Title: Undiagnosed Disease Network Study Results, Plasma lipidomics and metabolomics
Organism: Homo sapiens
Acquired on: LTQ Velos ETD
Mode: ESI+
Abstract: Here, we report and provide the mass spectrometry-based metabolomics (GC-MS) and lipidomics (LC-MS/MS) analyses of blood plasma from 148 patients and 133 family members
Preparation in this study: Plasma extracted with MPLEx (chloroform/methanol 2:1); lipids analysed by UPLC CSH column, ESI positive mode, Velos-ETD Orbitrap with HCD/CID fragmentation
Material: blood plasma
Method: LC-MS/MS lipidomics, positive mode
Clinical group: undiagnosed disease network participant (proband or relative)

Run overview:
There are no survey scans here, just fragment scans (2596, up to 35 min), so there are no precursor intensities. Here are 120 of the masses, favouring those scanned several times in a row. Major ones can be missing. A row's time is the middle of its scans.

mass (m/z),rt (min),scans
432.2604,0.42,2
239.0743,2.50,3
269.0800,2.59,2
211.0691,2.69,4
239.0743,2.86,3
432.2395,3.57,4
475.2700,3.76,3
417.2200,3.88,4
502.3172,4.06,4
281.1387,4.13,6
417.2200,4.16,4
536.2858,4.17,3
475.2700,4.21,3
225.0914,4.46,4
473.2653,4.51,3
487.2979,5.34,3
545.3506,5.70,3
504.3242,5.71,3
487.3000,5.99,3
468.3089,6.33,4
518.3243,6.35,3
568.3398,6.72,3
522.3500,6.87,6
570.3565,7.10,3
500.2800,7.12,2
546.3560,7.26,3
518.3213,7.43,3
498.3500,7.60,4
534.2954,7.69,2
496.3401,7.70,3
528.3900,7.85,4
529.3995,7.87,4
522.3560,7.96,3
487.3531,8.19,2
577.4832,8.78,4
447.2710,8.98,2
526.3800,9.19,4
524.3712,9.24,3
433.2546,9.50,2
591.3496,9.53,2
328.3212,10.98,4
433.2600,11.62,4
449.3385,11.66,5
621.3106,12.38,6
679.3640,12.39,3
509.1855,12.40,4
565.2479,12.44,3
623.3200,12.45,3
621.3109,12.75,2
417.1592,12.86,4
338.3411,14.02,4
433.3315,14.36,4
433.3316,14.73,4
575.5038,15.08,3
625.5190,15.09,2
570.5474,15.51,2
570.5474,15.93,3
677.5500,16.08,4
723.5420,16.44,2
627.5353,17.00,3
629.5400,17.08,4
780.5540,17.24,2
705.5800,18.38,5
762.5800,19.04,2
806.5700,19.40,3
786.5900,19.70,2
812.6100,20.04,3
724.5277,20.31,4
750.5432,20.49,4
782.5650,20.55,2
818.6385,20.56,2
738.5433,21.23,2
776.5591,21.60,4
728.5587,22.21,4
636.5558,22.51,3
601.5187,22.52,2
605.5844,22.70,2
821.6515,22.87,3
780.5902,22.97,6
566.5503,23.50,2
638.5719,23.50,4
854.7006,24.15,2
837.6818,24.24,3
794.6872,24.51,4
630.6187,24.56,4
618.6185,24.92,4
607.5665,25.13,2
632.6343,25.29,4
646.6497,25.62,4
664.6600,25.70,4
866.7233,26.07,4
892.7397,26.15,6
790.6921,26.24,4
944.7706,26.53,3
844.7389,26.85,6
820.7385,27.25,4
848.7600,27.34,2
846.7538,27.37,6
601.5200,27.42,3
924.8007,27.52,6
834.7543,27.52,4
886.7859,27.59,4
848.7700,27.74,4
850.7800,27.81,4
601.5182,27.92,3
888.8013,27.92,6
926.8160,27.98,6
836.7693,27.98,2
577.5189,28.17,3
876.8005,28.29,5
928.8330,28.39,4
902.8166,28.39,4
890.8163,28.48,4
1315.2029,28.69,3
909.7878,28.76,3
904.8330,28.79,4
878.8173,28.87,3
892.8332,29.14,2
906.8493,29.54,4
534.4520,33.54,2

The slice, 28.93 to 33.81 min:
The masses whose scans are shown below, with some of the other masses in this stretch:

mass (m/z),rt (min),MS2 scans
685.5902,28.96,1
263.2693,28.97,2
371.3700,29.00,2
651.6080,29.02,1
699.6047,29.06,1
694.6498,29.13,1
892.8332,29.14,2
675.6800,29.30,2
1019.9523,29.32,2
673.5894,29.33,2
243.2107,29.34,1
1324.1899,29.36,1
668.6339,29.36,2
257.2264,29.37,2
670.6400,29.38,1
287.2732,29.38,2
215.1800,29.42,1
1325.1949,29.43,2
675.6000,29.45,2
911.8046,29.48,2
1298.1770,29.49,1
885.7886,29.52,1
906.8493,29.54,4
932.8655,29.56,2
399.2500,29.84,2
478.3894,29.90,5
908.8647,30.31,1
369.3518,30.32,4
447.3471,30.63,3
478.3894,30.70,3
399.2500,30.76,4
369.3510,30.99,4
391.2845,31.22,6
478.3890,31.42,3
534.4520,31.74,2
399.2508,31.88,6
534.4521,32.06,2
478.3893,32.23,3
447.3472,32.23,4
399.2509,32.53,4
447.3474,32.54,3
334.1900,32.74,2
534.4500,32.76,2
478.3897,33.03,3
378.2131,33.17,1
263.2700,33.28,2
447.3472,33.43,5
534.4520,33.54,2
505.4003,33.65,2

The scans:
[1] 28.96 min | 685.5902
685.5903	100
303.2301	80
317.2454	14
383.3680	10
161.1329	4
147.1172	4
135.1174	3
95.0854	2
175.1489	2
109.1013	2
[M+Na]+ of C46H78O2; a weak lead is SE 28:1/18:2, CCCCCC=CCC=CCCCCCCCC(=O)OC1CCC2(C)C(=CCC3C2CCC2(C)C(C(C)CCC(C)C(C)C)CCC32)C1 or something close to it. Class: Steroids and steroid derivatives.
Peak assignments:
147.1172: C11H15+
161.1329: C12H17+
303.2301: C18H32NaO2+
317.2454: C19H34NaO2+
383.3680: C28H47+
685.5903: C46H78NaO2+ precursor

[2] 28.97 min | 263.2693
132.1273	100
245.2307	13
Ion formula probably C14H35N2O2+. A better scan would help confirm this. Some main peaks are unassigned, so the spectrum may be mixed.

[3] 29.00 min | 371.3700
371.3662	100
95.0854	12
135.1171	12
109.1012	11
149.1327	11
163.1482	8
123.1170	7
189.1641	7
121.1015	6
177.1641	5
Ion formula probably C27H47+.
Peak assignments:
95.0854: C7H11+
109.1012: C8H13+
121.1015: C9H13+
123.1170: C9H15+
135.1171: C10H15+
149.1327: C11H17+
163.1482: C12H19+
177.1641: C13H21+
189.1641: C14H21+
371.3662: C27H47+ precursor

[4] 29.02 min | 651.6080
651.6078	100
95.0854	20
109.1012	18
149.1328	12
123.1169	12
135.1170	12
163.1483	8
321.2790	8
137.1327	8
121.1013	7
Likely the lipid CE 18:1 (C45H78O2, [M+H]+). Another ion of the same compound would help confirm this.
Peak assignments:
95.0854: C7H11+
109.1012: C8H13+
121.1013: C9H13+
123.1169: C9H15+
135.1170: C10H15+
137.1327: C10H17+
149.1328: C11H17+
163.1483: C12H19+
321.2790: C21H37O2+
651.6078: C45H79O2+ precursor

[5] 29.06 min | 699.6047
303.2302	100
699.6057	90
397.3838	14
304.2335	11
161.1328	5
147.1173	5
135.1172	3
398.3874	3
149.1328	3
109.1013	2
Likely SE 29:1/18:2, CCCCCC=CCC=CCCCCCCCC(=O)OC1CCC2(C)C(=CCC3C2CCC2(C)C(C(C)CCC(CC)C(C)C)CCC32)C1 or a close isomer (C47H80O2, [M+Na]+). Class: Steroids and steroid derivatives.
Peak assignments:
147.1173: C11H15+
161.1328: C12H17+
303.2302: C18H32NaO2+
397.3838: C29H49+
699.6057: C47H80NaO2+ precursor

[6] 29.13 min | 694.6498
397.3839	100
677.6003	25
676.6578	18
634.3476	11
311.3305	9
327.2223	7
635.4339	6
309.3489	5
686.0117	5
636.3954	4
Appears at about the same time as scan 5, and the two masses fit one molecule, C47H80O2, as [M+Na]+ there and [M+NH4]+ here. [M+NH4]+ of C47H80O2; a weak lead is SE 29:1/18:2, CCCCCC=CCC=CCCCCCCCC(=O)OC1CCC2(C)C(=CCC3C2CCC2(C)C(C(C)CCC(CC)C(C)C)CCC32)C1 or something close to it. Class: Steroids and steroid derivatives.
Peak assignments:
311.3305: C21H43O+
397.3839: C29H49+
Structure candidates for C47H80O2 [M+NH4]+, most likely first:
SE 29:1/18:2, CCCCCC=CCC=CCCCCCCCC(=O)OC1CCC2(C)C(=CCC3C2CCC2(C)C(C(C)CCC(CC)C(C)C)CCC32)C1 (7%)
CCC=CCC=CCC=CCCCCCCCC(=O)OC1CCC2(C)C(CCC3C2CCC2(C)C(C(C)CCC(CC)C(C)C)CCC32)C1 (6%)
CCCCCCCCCC=CCCCCCCCC(=O)OC1CCC2(C)C(=CCC3C2CCC2(C)C(C(C)C=CC(C)C(C)C)CCC32)C1 (4%)
none of these (83%)

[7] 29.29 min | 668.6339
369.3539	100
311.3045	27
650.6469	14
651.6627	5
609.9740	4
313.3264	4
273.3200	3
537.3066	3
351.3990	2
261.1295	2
[M+NH4]+ of CE 18:1, C45H78O2 (rule-based lipid annotation).

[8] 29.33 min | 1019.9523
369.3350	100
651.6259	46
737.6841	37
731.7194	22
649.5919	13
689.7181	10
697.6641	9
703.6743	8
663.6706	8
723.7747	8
Ion formula probably C72H123O2+. A better scan would help confirm this. Some main peaks are unassigned, so the spectrum may be mixed.

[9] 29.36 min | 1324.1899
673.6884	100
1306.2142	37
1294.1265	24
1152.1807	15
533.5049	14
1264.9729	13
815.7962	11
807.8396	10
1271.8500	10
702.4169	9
Ion formula probably C90H156NaO4+. Another ion of the same compound would help confirm this.

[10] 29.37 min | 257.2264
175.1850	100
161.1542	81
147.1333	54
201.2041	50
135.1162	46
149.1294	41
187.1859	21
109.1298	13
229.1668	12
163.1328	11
Composition C19H29+; not identified further. A better scan would help confirm this. Some main peaks are unassigned, so the spectrum may be mixed.

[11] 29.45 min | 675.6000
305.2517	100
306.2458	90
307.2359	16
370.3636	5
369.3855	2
Ion formula probably C45H78NaO2+. The selected precursor is its M+2 isotope peak.

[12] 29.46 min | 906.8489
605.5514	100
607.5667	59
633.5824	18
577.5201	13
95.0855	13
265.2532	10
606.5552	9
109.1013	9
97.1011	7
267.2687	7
triacylglycerol; TG 54:1; C57H108O6; [M+NH4]+. Sum composition; the individual chains are not resolved.
Peak assignments:
95.0855: C7H11+
97.1011: C7H13+
109.1013: C8H13+
265.2532: C18H33O+
267.2687: C18H35O+
577.5201: C37H69O4+
605.5514: C39H73O4+
607.5667: C39H75O4+
633.5824: C41H77O4+

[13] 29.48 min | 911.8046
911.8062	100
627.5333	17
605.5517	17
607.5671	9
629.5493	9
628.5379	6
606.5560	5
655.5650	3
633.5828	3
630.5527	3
Appears at about the same time as scan 12, and the two masses fit one molecule, C57H108O6, as [M+NH4]+ there and [M+Na]+ here. So this ion is probably C57H108NaO6+.
Peak assignments:
605.5517: C39H73O4+
607.5671: C39H75O4+
627.5333: C39H72NaO4+
655.5650: C41H76NaO4+
911.8062: C57H108NaO6+ precursor

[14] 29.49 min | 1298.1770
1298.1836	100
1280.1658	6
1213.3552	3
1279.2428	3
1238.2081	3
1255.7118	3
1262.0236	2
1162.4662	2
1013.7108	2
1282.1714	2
Ion formula probably C90H153O4+. Another ion of the same compound would help confirm this.

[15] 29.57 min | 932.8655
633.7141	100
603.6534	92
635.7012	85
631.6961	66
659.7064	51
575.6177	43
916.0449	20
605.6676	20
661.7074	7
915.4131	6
Ion formula probably C59H114NO6+.

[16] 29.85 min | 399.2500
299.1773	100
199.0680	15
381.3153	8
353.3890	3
[M+H]+ of C18H39O7P, probably Tri(butoxyethyl)phosphate, CCCCOCCOP(=O)(OCCOCCCC)OCCOCCCC. Class: Organic phosphoric acids and derivatives. A better scan would help confirm this.
Peak assignments:
299.1773: C16H28O3P+
Structure candidates for C18H39O7P [M+H]+, most likely first:
Tri(butoxyethyl)phosphate, CCCCOCCOP(=O)(OCCOCCCC)OCCOCCCC (76%)
none of these (24%)

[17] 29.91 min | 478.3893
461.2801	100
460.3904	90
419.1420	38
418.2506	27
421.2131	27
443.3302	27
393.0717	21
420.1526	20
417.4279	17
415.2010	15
Ion formula probably C29H52NO4+.

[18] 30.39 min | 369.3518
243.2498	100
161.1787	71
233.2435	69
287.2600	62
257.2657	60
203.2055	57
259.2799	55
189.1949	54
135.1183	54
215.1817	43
Composition C27H45+; not identified further. A better scan would help confirm this. Some main peaks are unassigned, so the spectrum may be mixed.

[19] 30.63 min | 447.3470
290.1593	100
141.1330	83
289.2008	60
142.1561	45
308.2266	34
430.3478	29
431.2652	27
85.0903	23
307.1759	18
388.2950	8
Ion formula probably C28H47O4+. A better scan would help confirm this. Some main peaks are unassigned, so the spectrum may be mixed.

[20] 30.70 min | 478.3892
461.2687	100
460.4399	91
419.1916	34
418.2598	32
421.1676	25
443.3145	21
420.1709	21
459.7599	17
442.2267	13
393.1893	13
Ion formula probably C29H52NO4+.

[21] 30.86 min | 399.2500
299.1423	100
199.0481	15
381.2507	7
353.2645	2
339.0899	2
Composition C18H40O7P+; not identified further. A better scan would help confirm this. Some main peaks are unassigned, so the spectrum may be mixed.

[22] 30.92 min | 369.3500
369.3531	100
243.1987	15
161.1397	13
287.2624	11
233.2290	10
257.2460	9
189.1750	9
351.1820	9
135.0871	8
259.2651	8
Ion formula probably C27H45+. A better scan would help confirm this.

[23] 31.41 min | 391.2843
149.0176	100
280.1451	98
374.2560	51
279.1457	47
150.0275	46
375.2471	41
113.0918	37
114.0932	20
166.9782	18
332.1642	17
Ion formula probably C24H39O4+. A better scan would help confirm this. Some main peaks are unassigned, so the spectrum may be mixed.

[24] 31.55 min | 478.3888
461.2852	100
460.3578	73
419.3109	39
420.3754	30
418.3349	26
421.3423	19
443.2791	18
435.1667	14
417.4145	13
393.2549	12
Ion formula probably C29H52NO4+. A better scan would help confirm this.

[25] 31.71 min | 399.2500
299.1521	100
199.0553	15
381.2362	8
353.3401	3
Composition C18H40O7P+; not identified further. A better scan would help confirm this. Some main peaks are unassigned, so the spectrum may be mixed.

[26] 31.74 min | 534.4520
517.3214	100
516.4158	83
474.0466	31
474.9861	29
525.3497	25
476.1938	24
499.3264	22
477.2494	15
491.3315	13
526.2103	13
Ion formula probably C33H60NO4+.

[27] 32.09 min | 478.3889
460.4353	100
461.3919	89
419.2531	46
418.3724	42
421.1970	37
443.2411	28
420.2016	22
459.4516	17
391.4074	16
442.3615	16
Ion formula probably C29H52NO4+. A better scan would help confirm this.

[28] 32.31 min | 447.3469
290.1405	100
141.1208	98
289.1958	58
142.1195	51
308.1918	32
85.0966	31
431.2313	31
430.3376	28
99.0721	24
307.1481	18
Ion formula probably C28H47O4+. Some main peaks are unassigned, so the spectrum may be mixed.

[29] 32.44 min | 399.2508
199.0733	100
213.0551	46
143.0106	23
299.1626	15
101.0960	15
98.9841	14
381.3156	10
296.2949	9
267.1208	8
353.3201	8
Likely Tri(butoxyethyl)phosphate, CCCCOCCOP(=O)(OCCOCCCC)OCCOCCCC or a close isomer (C18H39O7P, [M+H]+). Class: Organic phosphoric acids and derivatives.
Peak assignments:
98.9841: H4O4P+
101.0960: C6H13O+
143.0106: C2H8O5P+
199.0733: C6H16O5P+
299.1626: C12H28O6P+
Structure candidates for C18H39O7P [M+H]+, most likely first:
Tri(butoxyethyl)phosphate, CCCCOCCOP(=O)(OCCOCCCC)OCCOCCCC (41%)
none of these (59%)

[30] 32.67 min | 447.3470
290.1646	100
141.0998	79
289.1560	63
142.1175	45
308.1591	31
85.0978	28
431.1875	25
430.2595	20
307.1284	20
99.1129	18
Ion formula probably C28H47O4+. Some main peaks are unassigned, so the spectrum may be mixed.

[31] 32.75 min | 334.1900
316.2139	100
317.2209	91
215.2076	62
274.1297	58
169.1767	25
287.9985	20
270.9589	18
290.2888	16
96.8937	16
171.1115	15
No confident formula. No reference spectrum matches.

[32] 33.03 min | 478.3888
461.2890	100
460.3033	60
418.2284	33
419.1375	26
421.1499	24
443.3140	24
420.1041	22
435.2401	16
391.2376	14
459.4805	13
Ion formula probably C29H52NO4+. A better scan would help confirm this.

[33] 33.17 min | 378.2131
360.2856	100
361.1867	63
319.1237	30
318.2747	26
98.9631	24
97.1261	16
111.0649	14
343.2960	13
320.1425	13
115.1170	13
Losses from the precursor: NH3 to 361.1867. No confident formula. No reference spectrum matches.

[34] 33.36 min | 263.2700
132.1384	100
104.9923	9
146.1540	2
Ion formula probably C14H35N2O2+.
Peak assignments:
132.1384: C7H18NO+

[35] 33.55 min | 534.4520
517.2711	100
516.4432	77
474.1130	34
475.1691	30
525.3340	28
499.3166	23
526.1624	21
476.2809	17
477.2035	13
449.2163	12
Ion formula probably C33H60NO4+.

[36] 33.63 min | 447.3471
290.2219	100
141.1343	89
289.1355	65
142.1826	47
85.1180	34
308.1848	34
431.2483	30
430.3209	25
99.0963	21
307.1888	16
Ion formula probably C28H47O4+. A better scan would help confirm this. Some main peaks are unassigned, so the spectrum may be mixed.

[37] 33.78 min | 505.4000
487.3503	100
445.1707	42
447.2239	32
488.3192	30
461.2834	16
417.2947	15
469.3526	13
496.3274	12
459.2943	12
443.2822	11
Ion formula probably C30H53N2O4+. A better scan would help confirm this.

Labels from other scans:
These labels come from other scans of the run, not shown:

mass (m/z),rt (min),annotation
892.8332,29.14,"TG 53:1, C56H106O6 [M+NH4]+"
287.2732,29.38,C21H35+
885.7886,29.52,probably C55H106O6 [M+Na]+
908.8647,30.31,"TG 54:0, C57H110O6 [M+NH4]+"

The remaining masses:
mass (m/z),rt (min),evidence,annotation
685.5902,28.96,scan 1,"tentatively SE 28:1/18:2 or an isomer, C46H78O2 [M+Na]+"
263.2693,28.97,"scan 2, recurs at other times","tentatively C14H35N2O2+ (the spectrum may be mixed) (perhaps background, or a peak's tail)"
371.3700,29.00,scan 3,tentatively C27H47+
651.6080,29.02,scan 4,"likely CE 18:1, C45H78O2 [M+H]+"
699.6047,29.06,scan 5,"likely SE 29:1/18:2 or an isomer, C47H80O2 [M+Na]+"
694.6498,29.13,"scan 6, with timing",probably [M+NH4]+ of the molecule that gives 699.6047 (likely SE 29:1/18:2 or an isomer)
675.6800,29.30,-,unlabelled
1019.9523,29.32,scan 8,tentatively C72H123O2+ (the spectrum may be mixed)
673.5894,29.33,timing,probably [M+Na]+ of the molecule that gives 668.6339 (CE 18:1)
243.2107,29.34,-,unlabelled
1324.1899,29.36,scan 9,tentatively C90H156NaO4+
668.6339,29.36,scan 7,"CE 18:1, C45H78O2 [M+NH4]+"
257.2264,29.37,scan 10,probably C19H29+ (the spectrum may be mixed)
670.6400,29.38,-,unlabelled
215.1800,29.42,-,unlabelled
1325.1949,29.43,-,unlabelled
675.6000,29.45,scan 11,perhaps an isotope peak of C45H78NaO2+
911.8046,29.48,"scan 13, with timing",probably [M+Na]+ of the molecule that gives 906.8493 (TG 54:1)
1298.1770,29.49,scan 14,tentatively C90H153O4+
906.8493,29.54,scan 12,"TG 54:1, C57H108O6 [M+NH4]+"
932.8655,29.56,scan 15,tentatively C59H114NO6+
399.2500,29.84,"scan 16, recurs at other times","likely Tri(butoxyethyl)phosphate, C18H39O7P [M+H]+, usually a lab contaminant (perhaps background, or a peak's tail)"
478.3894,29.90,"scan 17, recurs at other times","tentatively C29H52NO4+ (perhaps background, or a peak's tail)"
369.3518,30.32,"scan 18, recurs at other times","probably C27H45+ (the spectrum may be mixed) (perhaps background, or a peak's tail)"
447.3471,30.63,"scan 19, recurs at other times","tentatively C28H47O4+ (the spectrum may be mixed) (perhaps background, or a peak's tail)"
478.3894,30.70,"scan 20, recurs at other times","tentatively C29H52NO4+ (perhaps background, or a peak's tail)"
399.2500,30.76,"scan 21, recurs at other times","probably C18H40O7P+ (the spectrum may be mixed) (perhaps background, or a peak's tail)"
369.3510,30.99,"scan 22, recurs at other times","tentatively C27H45+ (perhaps background, or a peak's tail)"
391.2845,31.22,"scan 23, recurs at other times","tentatively C24H39O4+ (the spectrum may be mixed) (perhaps background, or a peak's tail)"
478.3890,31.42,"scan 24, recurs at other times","tentatively C29H52NO4+ (perhaps background, or a peak's tail)"
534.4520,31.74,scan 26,tentatively C33H60NO4+
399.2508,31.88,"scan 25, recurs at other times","probably C18H40O7P+ (the spectrum may be mixed) (perhaps background, or a peak's tail)"
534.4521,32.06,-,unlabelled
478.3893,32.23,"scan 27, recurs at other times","tentatively C29H52NO4+ (perhaps background, or a peak's tail)"
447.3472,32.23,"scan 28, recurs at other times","tentatively C28H47O4+ (the spectrum may be mixed) (perhaps background, or a peak's tail)"
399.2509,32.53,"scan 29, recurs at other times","likely Tri(butoxyethyl)phosphate or an isomer, C18H39O7P [M+H]+, usually a lab contaminant (perhaps background, or a peak's tail)"
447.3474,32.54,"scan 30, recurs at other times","tentatively C28H47O4+ (the spectrum may be mixed) (perhaps background, or a peak's tail)"
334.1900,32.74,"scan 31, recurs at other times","unlabelled (perhaps background, or a peak's tail)"
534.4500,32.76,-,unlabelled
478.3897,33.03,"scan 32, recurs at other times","tentatively C29H52NO4+ (perhaps background, or a peak's tail)"
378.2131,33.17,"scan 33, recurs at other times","unlabelled (perhaps background, or a peak's tail)"
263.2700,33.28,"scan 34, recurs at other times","tentatively C14H35N2O2+ (perhaps background, or a peak's tail)"
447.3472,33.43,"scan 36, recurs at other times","tentatively C28H47O4+ (the spectrum may be mixed) (perhaps background, or a peak's tail)"
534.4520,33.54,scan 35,tentatively C33H60NO4+
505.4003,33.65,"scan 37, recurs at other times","tentatively C30H53N2O4+ (perhaps background, or a peak's tail)"

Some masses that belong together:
- At 29.06 min, 2 masses probably come from one molecule, likely SE 29:1/18:2 or an isomer (C47H80O2): 699.6047 [M+Na]+ and 694.6498 [M+NH4]+.
- At 29.36 min, 2 masses probably come from one molecule, CE 18:1 (C45H78O2): 668.6339 [M+NH4]+ and 673.5894 [M+Na]+.
- At 29.54 min, 2 masses probably come from one molecule, TG 54:1 (C57H108O6): 906.8493 [M+NH4]+ and 911.8046 [M+Na]+.